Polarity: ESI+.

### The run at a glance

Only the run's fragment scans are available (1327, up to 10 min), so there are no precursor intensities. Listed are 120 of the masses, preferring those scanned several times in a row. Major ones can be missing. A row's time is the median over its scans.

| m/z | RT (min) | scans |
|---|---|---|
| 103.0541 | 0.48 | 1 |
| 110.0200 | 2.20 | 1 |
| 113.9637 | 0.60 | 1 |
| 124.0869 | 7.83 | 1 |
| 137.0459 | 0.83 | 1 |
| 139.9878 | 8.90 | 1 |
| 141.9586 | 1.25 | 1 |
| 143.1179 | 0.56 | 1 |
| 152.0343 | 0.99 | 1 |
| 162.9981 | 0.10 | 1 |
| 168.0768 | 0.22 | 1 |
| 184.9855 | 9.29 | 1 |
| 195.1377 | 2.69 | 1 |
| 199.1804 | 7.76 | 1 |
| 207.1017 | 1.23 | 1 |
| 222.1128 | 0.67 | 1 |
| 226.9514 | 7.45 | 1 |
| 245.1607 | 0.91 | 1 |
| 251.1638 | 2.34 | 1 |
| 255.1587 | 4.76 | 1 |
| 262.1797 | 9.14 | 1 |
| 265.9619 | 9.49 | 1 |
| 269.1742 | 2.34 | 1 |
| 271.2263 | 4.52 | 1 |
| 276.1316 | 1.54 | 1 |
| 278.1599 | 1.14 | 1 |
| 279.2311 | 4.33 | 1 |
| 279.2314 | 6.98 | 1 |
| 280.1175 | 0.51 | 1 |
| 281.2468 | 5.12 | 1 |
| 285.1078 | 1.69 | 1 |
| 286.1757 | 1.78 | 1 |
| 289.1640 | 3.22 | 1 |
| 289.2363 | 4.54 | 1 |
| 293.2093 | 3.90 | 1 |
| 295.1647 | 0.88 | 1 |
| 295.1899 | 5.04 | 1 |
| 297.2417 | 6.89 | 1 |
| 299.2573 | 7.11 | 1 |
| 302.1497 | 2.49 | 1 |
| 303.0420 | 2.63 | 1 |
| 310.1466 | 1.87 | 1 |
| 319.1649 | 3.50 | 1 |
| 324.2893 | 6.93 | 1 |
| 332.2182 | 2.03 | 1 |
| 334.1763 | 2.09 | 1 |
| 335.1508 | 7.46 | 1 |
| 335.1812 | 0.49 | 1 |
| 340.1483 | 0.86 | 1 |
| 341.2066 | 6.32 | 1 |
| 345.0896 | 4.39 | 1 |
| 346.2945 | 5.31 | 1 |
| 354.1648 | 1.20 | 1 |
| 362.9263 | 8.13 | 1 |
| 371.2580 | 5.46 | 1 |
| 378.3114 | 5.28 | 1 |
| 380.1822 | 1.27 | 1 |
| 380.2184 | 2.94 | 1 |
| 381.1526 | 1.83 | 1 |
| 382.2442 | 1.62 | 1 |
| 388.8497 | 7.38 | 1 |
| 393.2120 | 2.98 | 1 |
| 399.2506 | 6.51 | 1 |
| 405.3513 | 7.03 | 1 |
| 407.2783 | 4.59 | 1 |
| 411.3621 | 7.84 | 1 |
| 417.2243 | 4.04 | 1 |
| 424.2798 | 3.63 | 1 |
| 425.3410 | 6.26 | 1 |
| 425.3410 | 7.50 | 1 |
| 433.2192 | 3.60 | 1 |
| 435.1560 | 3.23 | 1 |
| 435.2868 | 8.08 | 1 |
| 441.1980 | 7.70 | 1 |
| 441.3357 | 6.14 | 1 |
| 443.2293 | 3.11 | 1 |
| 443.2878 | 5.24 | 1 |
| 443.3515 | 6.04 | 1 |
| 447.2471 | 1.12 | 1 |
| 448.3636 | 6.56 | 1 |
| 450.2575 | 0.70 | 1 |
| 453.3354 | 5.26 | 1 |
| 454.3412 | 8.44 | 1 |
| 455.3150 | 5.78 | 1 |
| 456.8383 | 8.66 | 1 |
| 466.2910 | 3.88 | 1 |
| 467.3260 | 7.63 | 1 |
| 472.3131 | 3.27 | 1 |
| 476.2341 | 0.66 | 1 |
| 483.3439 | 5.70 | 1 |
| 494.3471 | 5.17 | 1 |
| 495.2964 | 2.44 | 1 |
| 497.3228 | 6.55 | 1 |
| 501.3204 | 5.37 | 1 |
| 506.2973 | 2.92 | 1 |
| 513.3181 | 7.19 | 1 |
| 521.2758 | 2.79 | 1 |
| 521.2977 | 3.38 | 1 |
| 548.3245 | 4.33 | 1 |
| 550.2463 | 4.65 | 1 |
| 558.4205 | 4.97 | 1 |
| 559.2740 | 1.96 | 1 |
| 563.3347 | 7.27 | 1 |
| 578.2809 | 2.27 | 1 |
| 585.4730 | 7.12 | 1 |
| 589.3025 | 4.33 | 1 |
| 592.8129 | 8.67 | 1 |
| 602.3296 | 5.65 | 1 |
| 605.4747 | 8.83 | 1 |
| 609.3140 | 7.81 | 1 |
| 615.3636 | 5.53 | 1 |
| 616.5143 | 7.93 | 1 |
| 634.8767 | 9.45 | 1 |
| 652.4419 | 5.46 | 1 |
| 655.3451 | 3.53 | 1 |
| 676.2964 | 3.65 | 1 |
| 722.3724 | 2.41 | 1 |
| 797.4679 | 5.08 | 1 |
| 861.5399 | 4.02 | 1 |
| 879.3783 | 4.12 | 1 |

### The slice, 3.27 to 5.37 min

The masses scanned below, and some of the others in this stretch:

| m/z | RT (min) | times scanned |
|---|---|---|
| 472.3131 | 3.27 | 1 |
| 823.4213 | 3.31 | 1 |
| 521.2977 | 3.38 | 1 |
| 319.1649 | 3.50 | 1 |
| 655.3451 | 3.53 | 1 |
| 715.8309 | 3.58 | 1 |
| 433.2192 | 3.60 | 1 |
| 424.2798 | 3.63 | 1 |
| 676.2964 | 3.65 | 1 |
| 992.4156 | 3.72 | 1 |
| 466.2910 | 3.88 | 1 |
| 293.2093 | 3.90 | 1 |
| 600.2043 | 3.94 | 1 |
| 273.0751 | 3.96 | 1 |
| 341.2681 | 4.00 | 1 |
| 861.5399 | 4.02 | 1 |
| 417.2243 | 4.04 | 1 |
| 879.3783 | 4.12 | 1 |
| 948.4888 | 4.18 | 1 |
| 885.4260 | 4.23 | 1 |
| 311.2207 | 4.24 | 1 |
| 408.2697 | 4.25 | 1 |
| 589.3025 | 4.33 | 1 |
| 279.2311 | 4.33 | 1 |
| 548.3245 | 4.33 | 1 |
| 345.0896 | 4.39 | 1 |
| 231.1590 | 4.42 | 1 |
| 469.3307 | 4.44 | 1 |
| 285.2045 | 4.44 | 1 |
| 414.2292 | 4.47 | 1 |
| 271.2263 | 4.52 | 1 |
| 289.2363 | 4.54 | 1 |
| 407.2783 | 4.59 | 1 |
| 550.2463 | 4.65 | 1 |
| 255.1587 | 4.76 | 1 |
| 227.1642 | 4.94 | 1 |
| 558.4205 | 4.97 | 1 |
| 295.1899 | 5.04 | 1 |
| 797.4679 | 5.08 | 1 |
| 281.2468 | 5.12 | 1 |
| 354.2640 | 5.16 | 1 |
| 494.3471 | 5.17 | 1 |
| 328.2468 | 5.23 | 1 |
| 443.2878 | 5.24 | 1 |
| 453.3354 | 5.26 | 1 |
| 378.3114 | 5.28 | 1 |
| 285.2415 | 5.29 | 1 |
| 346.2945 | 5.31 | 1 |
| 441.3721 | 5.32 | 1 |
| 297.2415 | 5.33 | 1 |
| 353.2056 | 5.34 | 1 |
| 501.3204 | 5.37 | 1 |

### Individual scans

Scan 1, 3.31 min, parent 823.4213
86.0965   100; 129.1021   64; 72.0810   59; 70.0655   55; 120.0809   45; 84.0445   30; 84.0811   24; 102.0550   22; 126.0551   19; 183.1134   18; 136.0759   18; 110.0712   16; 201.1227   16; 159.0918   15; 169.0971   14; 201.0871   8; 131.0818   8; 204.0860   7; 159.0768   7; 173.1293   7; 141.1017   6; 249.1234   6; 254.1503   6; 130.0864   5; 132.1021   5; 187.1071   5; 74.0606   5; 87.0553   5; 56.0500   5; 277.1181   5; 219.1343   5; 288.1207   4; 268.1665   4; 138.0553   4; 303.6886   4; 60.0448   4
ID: Fragments with one fitting formula: 159.0918 C10H11N2+, 120.0809 C8H10N+, 102.0550 C4H8NO2+, 86.0965 C5H12N+, 84.0811 C5H10N+, 84.0445 C4H6NO+, 72.0810 C4H10N+, 70.0655 C4H8N+.

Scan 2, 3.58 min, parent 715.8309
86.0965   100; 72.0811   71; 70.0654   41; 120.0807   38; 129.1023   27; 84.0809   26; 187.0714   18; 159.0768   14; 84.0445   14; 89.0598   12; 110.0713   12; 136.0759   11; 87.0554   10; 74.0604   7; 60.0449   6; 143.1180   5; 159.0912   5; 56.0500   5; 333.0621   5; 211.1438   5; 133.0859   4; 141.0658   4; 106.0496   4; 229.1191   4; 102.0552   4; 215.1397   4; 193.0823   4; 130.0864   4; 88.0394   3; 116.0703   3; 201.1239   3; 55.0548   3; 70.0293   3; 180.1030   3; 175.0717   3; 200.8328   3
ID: Fragments with one fitting formula: 120.0807 C8H10N+, 89.0598 C4H9O2+, 87.0554 C3H7N2O+, 86.0965 C5H12N+, 84.0809 C5H10N+, 84.0445 C4H6NO+, 74.0604 C3H8NO+, 72.0811 C4H10N+, 70.0654 C4H8N+, 60.0449 C2H6NO+.

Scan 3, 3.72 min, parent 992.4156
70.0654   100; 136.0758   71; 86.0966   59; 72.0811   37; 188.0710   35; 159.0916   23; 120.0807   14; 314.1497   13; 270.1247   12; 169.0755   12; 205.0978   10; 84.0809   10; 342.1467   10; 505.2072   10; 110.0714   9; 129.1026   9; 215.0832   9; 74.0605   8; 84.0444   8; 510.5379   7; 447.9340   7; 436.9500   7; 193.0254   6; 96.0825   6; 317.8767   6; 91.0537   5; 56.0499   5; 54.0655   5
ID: Fragments with one fitting formula: 159.0916 C10H11N2+, 129.1026 C6H13N2O+, 120.0807 C8H10N+, 91.0537 C7H7+, 86.0966 C5H12N+, 84.0809 C5H10N+, 84.0444 C4H6NO+, 74.0605 C3H8NO+, 72.0811 C4H10N+, 70.0654 C4H8N+.

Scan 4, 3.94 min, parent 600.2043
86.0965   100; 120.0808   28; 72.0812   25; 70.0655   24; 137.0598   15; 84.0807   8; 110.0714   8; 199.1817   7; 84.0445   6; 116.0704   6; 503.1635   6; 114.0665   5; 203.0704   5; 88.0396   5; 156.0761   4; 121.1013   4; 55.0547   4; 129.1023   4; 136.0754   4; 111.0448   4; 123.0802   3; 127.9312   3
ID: Fragments with one fitting formula: 120.0808 C8H10N+, 116.0704 C5H10NO2+, 86.0965 C5H12N+, 84.0807 C5H10N+, 84.0445 C4H6NO+, 72.0812 C4H10N+, 70.0655 C4H8N+.

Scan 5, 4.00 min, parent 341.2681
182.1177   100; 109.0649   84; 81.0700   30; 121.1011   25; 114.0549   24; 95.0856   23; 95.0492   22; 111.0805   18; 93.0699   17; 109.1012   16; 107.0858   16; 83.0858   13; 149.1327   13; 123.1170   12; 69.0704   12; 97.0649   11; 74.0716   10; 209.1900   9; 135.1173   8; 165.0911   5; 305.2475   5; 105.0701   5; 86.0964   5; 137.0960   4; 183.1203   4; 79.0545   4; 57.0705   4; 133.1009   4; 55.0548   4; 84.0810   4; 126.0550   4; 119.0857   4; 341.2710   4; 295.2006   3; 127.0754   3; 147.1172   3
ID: Tentative composition C20H37O4+.
Fragment ions:
  341.2710 C20H37O4+ precursor
  305.2475 C20H33O2+ loss of 2 H2O
  209.1900 C14H25O+
  165.0911 C10H13O2+
  149.1327 C11H17+
  137.0960 C9H13O+
  135.1173 C10H15+
  123.1170 C9H15+
  121.1011 C9H13+
  111.0805 C7H11O+
  109.1012 C8H13+
  109.0649 C7H9O+
  107.0858 C8H11+
  105.0701 C8H9+
  97.0649 C6H9O+
  95.0856 C7H11+
  95.0492 C6H7O+
  93.0699 C7H9+
  83.0858 C6H11+
  81.0700 C6H9+
  79.0545 C6H7+
  69.0704 C5H9+

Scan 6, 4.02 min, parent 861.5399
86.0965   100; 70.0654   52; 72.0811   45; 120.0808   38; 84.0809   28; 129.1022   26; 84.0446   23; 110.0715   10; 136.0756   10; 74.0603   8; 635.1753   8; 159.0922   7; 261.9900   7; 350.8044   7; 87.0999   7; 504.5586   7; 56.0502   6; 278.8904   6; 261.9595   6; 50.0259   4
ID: Fragments with one fitting formula: 120.0808 C8H10N+, 86.0965 C5H12N+, 84.0809 C5H10N+, 84.0446 C4H6NO+, 74.0603 C3H8NO+, 72.0811 C4H10N+, 70.0654 C4H8N+, 56.0502 C3H6N+.

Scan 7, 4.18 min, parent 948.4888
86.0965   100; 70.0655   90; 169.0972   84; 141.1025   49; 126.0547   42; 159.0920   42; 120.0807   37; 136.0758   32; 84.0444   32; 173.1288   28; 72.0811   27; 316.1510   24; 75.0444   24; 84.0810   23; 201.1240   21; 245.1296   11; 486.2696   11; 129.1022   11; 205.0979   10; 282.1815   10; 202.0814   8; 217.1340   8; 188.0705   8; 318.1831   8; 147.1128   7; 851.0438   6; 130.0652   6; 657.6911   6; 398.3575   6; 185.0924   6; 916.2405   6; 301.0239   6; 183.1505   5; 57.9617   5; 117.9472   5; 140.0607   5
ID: C47H66N9O12+; most likely C47H65N9O12 as [M+H]+. No structure assigned.
Fragment ions:
  282.1815 C14H24N3O3+
  245.1296 C14H17N2O2+
  217.1340 C13H17N2O+
  205.0979 C11H13N2O2+
  202.0814 C7H12N3O4+
  201.1240 C9H17N2O3+
  188.0705 C11H10NO2+
  185.0924 C8H13N2O3+
  173.1288 C8H17N2O2+
  169.0972 C8H13N2O2+
  159.0920 C10H11N2+
  147.1128 C6H15N2O2+
  141.1025 C7H13N2O+
  136.0758 C8H10NO+
  130.0652 C9H8N+
  129.1022 C6H13N2O+
  126.0547 C6H8NO2+
  120.0807 C8H10N+
  86.0965 C5H12N+
  84.0810 C5H10N+
  84.0444 C4H6NO+
  75.0444 C3H7O2+
  72.0811 C4H10N+
  70.0655 C4H8N+

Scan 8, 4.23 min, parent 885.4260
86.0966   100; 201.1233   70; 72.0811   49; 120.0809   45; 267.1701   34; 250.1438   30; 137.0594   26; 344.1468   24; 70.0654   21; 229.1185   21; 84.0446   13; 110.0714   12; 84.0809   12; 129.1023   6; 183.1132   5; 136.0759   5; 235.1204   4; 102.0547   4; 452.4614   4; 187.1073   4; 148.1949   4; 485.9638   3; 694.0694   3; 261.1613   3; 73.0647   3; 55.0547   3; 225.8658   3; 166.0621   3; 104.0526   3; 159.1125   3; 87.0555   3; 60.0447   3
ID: Fragments with one fitting formula: 120.0809 C8H10N+, 86.0966 C5H12N+, 84.0809 C5H10N+, 84.0446 C4H6NO+, 72.0811 C4H10N+, 70.0654 C4H8N+.

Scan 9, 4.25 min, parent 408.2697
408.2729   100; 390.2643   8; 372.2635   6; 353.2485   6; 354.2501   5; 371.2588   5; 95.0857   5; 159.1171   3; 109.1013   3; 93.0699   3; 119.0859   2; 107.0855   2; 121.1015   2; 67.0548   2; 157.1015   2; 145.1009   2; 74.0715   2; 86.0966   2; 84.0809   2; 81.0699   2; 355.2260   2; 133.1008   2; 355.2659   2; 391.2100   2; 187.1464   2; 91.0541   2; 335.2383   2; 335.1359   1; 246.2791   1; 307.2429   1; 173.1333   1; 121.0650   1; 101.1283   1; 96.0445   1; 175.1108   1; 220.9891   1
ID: Fragments with one fitting formula: 173.1333 C13H17+, 159.1171 C12H15+, 157.1015 C12H13+, 145.1009 C11H13+, 133.1008 C10H13+, 121.1015 C9H13+, 119.0859 C9H11+, 109.1013 C8H13+, 107.0855 C8H11+, 95.0857 C7H11+, 93.0699 C7H9+, 91.0541 C7H7+, 86.0966 C5H12N+, 84.0809 C5H10N+, 81.0699 C6H9+, 74.0715 C2H8N3+, 67.0548 C5H7+.

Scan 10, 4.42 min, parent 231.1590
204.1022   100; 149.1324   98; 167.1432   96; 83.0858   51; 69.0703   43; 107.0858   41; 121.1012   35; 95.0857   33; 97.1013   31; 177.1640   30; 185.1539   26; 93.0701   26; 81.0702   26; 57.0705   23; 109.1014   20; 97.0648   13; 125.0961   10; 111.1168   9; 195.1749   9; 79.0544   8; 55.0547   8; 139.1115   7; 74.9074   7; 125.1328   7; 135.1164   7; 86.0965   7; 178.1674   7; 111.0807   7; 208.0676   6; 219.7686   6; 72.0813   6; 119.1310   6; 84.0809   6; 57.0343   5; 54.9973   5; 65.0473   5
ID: C12H23O4+; most likely C12H22O4 as [M+H]+. No structure assigned.
Candidates for C12H22O4 [M+H]+, with the chance of each:
  39% Dodecanedioic acid, O=C(O)CCCCCCCCCCC(=O)O
  61% something else
Fragment ions:
  185.1539 C11H21O2+ loss of CH2O2
  167.1432 C11H19O+ loss of CH2O2 + H2O
  149.1324 C11H17+
  139.1115 C9H15O+ loss of C3H8O3
  135.1164 C10H15+
  125.1328 C9H17+
  125.0961 C8H13O+
  121.1012 C9H13+
  111.1168 C8H15+
  111.0807 C7H11O+
  109.1014 C8H13+
  107.0858 C8H11+
  97.1013 C7H13+
  97.0648 C6H9O+
  95.0857 C7H11+
  93.0701 C7H9+
  83.0858 C6H11+
  81.0702 C6H9+
  79.0544 C6H7+
  69.0703 C5H9+
  57.0705 C4H9+
  57.0343 C3H5O+
  55.0547 C4H7+

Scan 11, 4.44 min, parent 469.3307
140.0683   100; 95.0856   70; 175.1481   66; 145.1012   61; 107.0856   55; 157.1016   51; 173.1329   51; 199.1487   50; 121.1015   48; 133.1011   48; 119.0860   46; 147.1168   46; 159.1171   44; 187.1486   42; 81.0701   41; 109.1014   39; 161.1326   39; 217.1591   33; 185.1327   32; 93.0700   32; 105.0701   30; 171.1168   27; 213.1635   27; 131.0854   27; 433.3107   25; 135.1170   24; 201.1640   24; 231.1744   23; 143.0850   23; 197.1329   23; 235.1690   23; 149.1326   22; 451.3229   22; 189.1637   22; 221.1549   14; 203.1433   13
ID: Neutral losses: 2 H2O to 433.3107. Fragments with one fitting formula: 173.1329 C13H17+, 171.1168 C13H15+, 161.1326 C12H17+, 159.1171 C12H15+, 157.1016 C12H13+, 149.1326 C11H17+, 147.1168 C11H15+, 145.1012 C11H13+, 143.0850 C11H11+, 135.1170 C10H15+, 133.1011 C10H13+, 131.0854 C10H11+, 121.1015 C9H13+, 119.0860 C9H11+, 109.1014 C8H13+, 107.0856 C8H11+, 105.0701 C8H9+, 95.0856 C7H11+, 93.0700 C7H9+, 81.0701 C6H9+.

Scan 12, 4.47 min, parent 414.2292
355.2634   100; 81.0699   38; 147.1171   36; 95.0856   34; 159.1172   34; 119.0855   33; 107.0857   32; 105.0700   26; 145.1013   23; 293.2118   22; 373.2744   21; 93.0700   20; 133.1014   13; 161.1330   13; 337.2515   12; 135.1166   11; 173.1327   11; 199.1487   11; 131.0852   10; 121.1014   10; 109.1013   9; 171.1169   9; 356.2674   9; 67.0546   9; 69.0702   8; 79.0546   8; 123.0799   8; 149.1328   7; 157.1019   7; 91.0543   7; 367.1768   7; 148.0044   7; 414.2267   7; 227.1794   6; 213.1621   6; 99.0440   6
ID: Fragments with one fitting formula: 173.1327 C13H17+, 171.1169 C13H15+, 161.1330 C12H17+, 159.1172 C12H15+, 157.1019 C12H13+, 149.1328 C11H17+, 147.1171 C11H15+, 145.1013 C11H13+, 135.1166 C10H15+, 133.1014 C10H13+, 131.0852 C10H11+, 121.1014 C9H13+, 119.0855 C9H11+, 109.1013 C8H13+, 107.0857 C8H11+, 105.0700 C8H9+, 95.0856 C7H11+, 93.0700 C7H9+, 91.0543 C7H7+, 81.0699 C6H9+, 79.0546 C6H7+, 69.0702 C5H9+, 67.0546 C5H7+.

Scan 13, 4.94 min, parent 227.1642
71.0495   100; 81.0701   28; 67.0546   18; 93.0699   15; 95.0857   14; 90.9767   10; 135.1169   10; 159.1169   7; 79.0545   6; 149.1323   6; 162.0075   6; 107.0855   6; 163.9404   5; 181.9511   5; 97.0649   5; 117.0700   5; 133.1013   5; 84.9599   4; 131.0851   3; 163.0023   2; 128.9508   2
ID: A weak lead: FA 12:2;O methyl ester, C13H22O3, [M+H]+.
Fragment ions:
  159.1169 C12H15+
  149.1323 C11H17+ loss of C2H6O3
  135.1169 C10H15+ loss of C3H8O3
  133.1013 C10H13+
  117.0700 C9H9+
  107.0855 C8H11+
  97.0649 C6H9O+
  95.0857 C7H11+
  93.0699 C7H9+
  81.0701 C6H9+
  79.0545 C6H7+
  71.0495 C4H7O+
  67.0546 C5H7+

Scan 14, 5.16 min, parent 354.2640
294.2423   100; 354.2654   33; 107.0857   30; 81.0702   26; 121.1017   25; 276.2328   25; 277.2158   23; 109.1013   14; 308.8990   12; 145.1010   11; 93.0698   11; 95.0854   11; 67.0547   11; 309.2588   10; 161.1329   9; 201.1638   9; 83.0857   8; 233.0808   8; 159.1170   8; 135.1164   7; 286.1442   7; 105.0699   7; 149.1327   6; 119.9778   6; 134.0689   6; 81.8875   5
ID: C20H36NO4+; most likely C20H35NO4 as [M+H]+. No structure assigned.
Fragment ions:
  354.2654 C20H36NO4+ precursor
  294.2423 C18H32NO2+ loss of C2H4O2
  277.2158 C18H29O2+ loss of C2H7NO2
  276.2328 C18H30NO+ loss of C2H6O3
  161.1329 C12H17+
  159.1170 C12H15+
  149.1327 C11H17+
  145.1010 C11H13+
  135.1164 C10H15+
  121.1017 C9H13+
  109.1013 C8H13+
  107.0857 C8H11+
  105.0699 C8H9+
  95.0854 C7H11+
  93.0698 C7H9+
  83.0857 C6H11+
  81.0702 C6H9+
  67.0547 C5H7+

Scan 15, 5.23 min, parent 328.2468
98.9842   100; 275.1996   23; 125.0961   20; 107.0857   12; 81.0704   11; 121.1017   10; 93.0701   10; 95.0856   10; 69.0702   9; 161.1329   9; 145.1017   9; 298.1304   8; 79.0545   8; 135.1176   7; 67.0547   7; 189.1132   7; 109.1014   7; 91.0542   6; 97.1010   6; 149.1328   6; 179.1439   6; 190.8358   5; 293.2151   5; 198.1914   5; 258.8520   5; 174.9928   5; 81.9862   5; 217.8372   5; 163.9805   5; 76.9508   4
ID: C18H34NO4+; most likely C18H30O4 as [M+NH4]+. No structure assigned.

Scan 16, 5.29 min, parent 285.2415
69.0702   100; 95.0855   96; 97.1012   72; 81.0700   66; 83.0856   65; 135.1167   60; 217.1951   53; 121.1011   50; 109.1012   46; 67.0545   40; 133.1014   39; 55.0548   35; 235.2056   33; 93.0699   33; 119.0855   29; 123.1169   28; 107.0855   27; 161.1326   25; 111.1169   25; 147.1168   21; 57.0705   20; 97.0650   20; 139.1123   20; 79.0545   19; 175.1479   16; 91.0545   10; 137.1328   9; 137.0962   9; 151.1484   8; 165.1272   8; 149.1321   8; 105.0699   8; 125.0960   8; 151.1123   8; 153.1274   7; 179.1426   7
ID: The ion is C17H33O3+. Class: Fatty Acyls.
Fragment ions:
  235.2056 C16H27O+
  217.1951 C16H25+
  153.1274 C10H17O+
  151.1484 C11H19+
  151.1123 C10H15O+
  149.1321 C11H17+
  147.1168 C11H15+
  139.1123 C9H15O+
  137.1328 C10H17+
  137.0962 C9H13O+
  135.1167 C10H15+
  133.1014 C10H13+
  125.0960 C8H13O+
  123.1169 C9H15+
  121.1011 C9H13+
  119.0855 C9H11+
  111.1169 C8H15+
  109.1012 C8H13+
  107.0855 C8H11+
  105.0699 C8H9+
  97.1012 C7H13+
  97.0650 C6H9O+
  95.0855 C7H11+
  93.0699 C7H9+
  91.0545 C7H7+
  83.0856 C6H11+
  81.0700 C6H9+
  79.0545 C6H7+
  69.0702 C5H9+
  67.0545 C5H7+
  57.0705 C4H9+
  55.0548 C4H7+

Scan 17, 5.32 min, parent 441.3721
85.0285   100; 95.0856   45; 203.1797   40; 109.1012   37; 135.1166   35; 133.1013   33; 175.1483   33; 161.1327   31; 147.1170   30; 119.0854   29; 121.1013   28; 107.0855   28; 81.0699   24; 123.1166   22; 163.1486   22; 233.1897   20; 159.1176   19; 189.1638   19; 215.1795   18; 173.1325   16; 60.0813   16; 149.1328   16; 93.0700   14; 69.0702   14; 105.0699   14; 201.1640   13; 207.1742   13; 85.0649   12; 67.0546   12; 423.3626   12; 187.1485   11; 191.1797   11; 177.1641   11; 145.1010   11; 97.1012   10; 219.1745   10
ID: The ion is C30H49O2+. Class: Prenol lipids. This scan alone may not settle the call.
Fragment ions:
  423.3626 C30H47O+ loss of H2O
  233.1897 C16H25O+
  219.1745 C15H23O+
  215.1795 C16H23+
  207.1742 C14H23O+
  203.1797 C15H23+
  201.1640 C15H21+
  191.1797 C14H23+
  189.1638 C14H21+
  187.1485 C14H19+
  177.1641 C13H21+
  175.1483 C13H19+
  173.1325 C13H17+
  163.1486 C12H19+
  161.1327 C12H17+
  159.1176 C12H15+
  149.1328 C11H17+
  147.1170 C11H15+
  145.1010 C11H13+
  135.1166 C10H15+
  133.1013 C10H13+
  123.1166 C9H15+
  121.1013 C9H13+
  119.0854 C9H11+
  109.1012 C8H13+
  107.0855 C8H11+
  105.0699 C8H9+
  97.1012 C7H13+
  95.0856 C7H11+
  93.0700 C7H9+
  85.0649 C5H9O+
  85.0285 C4H5O2+
  81.0699 C6H9+
  69.0702 C5H9+
  67.0546 C5H7+

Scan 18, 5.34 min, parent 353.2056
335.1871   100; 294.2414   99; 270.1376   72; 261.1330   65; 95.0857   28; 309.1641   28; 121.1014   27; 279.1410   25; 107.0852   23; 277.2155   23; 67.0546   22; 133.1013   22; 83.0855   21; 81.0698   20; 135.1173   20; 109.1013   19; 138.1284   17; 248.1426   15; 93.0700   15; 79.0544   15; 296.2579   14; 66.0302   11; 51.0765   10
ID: Fragments with one fitting formula: 138.1284 C9H16N+, 135.1173 C10H15+, 133.1013 C10H13+, 121.1014 C9H13+, 109.1013 C8H13+, 107.0852 C8H11+, 95.0857 C7H11+, 93.0700 C7H9+, 83.0855 C6H11+, 81.0698 C6H9+, 79.0544 C6H7+, 67.0546 C5H7+.

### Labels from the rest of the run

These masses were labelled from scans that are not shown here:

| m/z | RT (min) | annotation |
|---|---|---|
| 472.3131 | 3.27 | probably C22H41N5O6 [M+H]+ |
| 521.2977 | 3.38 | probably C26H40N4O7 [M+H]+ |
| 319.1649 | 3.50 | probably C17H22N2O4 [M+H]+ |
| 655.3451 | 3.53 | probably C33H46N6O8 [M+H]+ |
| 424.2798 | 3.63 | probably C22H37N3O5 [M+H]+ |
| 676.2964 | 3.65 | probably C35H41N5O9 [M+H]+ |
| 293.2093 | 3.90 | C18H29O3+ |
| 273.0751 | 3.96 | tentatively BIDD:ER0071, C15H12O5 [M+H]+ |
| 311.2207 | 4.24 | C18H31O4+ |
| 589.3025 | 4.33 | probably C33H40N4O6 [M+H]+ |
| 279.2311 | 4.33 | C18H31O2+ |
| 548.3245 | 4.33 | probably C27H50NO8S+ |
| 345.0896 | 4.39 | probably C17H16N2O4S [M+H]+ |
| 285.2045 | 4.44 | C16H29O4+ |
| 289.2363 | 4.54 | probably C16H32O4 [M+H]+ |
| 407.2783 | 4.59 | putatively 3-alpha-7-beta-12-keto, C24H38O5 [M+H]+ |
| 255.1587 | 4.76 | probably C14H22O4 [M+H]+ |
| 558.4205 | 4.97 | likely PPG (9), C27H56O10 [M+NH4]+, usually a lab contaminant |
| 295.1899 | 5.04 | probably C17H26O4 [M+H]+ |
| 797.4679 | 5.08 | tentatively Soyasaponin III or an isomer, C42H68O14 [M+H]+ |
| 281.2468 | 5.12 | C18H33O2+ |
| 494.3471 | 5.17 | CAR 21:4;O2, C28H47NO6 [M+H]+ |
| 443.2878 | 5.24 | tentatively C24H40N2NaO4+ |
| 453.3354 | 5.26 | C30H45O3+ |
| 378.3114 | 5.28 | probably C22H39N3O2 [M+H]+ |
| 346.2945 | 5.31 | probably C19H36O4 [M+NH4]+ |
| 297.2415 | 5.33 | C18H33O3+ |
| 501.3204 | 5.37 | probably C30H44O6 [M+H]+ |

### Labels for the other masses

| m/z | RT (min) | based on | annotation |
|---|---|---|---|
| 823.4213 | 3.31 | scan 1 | not assigned |
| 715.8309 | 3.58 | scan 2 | not assigned |
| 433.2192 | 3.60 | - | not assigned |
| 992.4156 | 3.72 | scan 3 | not assigned |
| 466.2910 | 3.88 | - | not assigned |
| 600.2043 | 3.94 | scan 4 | not assigned |
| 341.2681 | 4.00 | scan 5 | tentatively C20H37O4+ |
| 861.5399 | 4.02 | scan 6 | not assigned |
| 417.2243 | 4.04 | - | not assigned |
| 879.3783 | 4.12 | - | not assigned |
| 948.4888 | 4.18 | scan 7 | probably C47H65N9O12 [M+H]+ |
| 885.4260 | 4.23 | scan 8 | not assigned |
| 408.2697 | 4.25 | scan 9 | not assigned |
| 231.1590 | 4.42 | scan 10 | probably C12H22O4 [M+H]+ |
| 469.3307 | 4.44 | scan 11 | not assigned |
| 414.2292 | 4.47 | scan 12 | not assigned |
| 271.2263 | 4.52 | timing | probably [M+H-H2O]+ of the molecule that gives 289.2363 (C16H32O4) |
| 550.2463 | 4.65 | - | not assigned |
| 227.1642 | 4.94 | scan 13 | tentatively FA 12:2;O methyl ester, C13H22O3 [M+H]+ |
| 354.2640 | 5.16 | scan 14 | probably C20H35NO4 [M+H]+ |
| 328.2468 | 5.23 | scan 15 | probably C18H30O4 [M+NH4]+ |
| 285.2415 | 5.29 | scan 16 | C17H33O3+ |
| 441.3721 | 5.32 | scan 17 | probably C30H49O2+ |
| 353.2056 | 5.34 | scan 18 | not assigned |

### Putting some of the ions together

- At 4.54 min, 2 masses probably come from one molecule, C16H32O4: 289.2363 [M+H]+ and 271.2263 [M+H-H2O]+.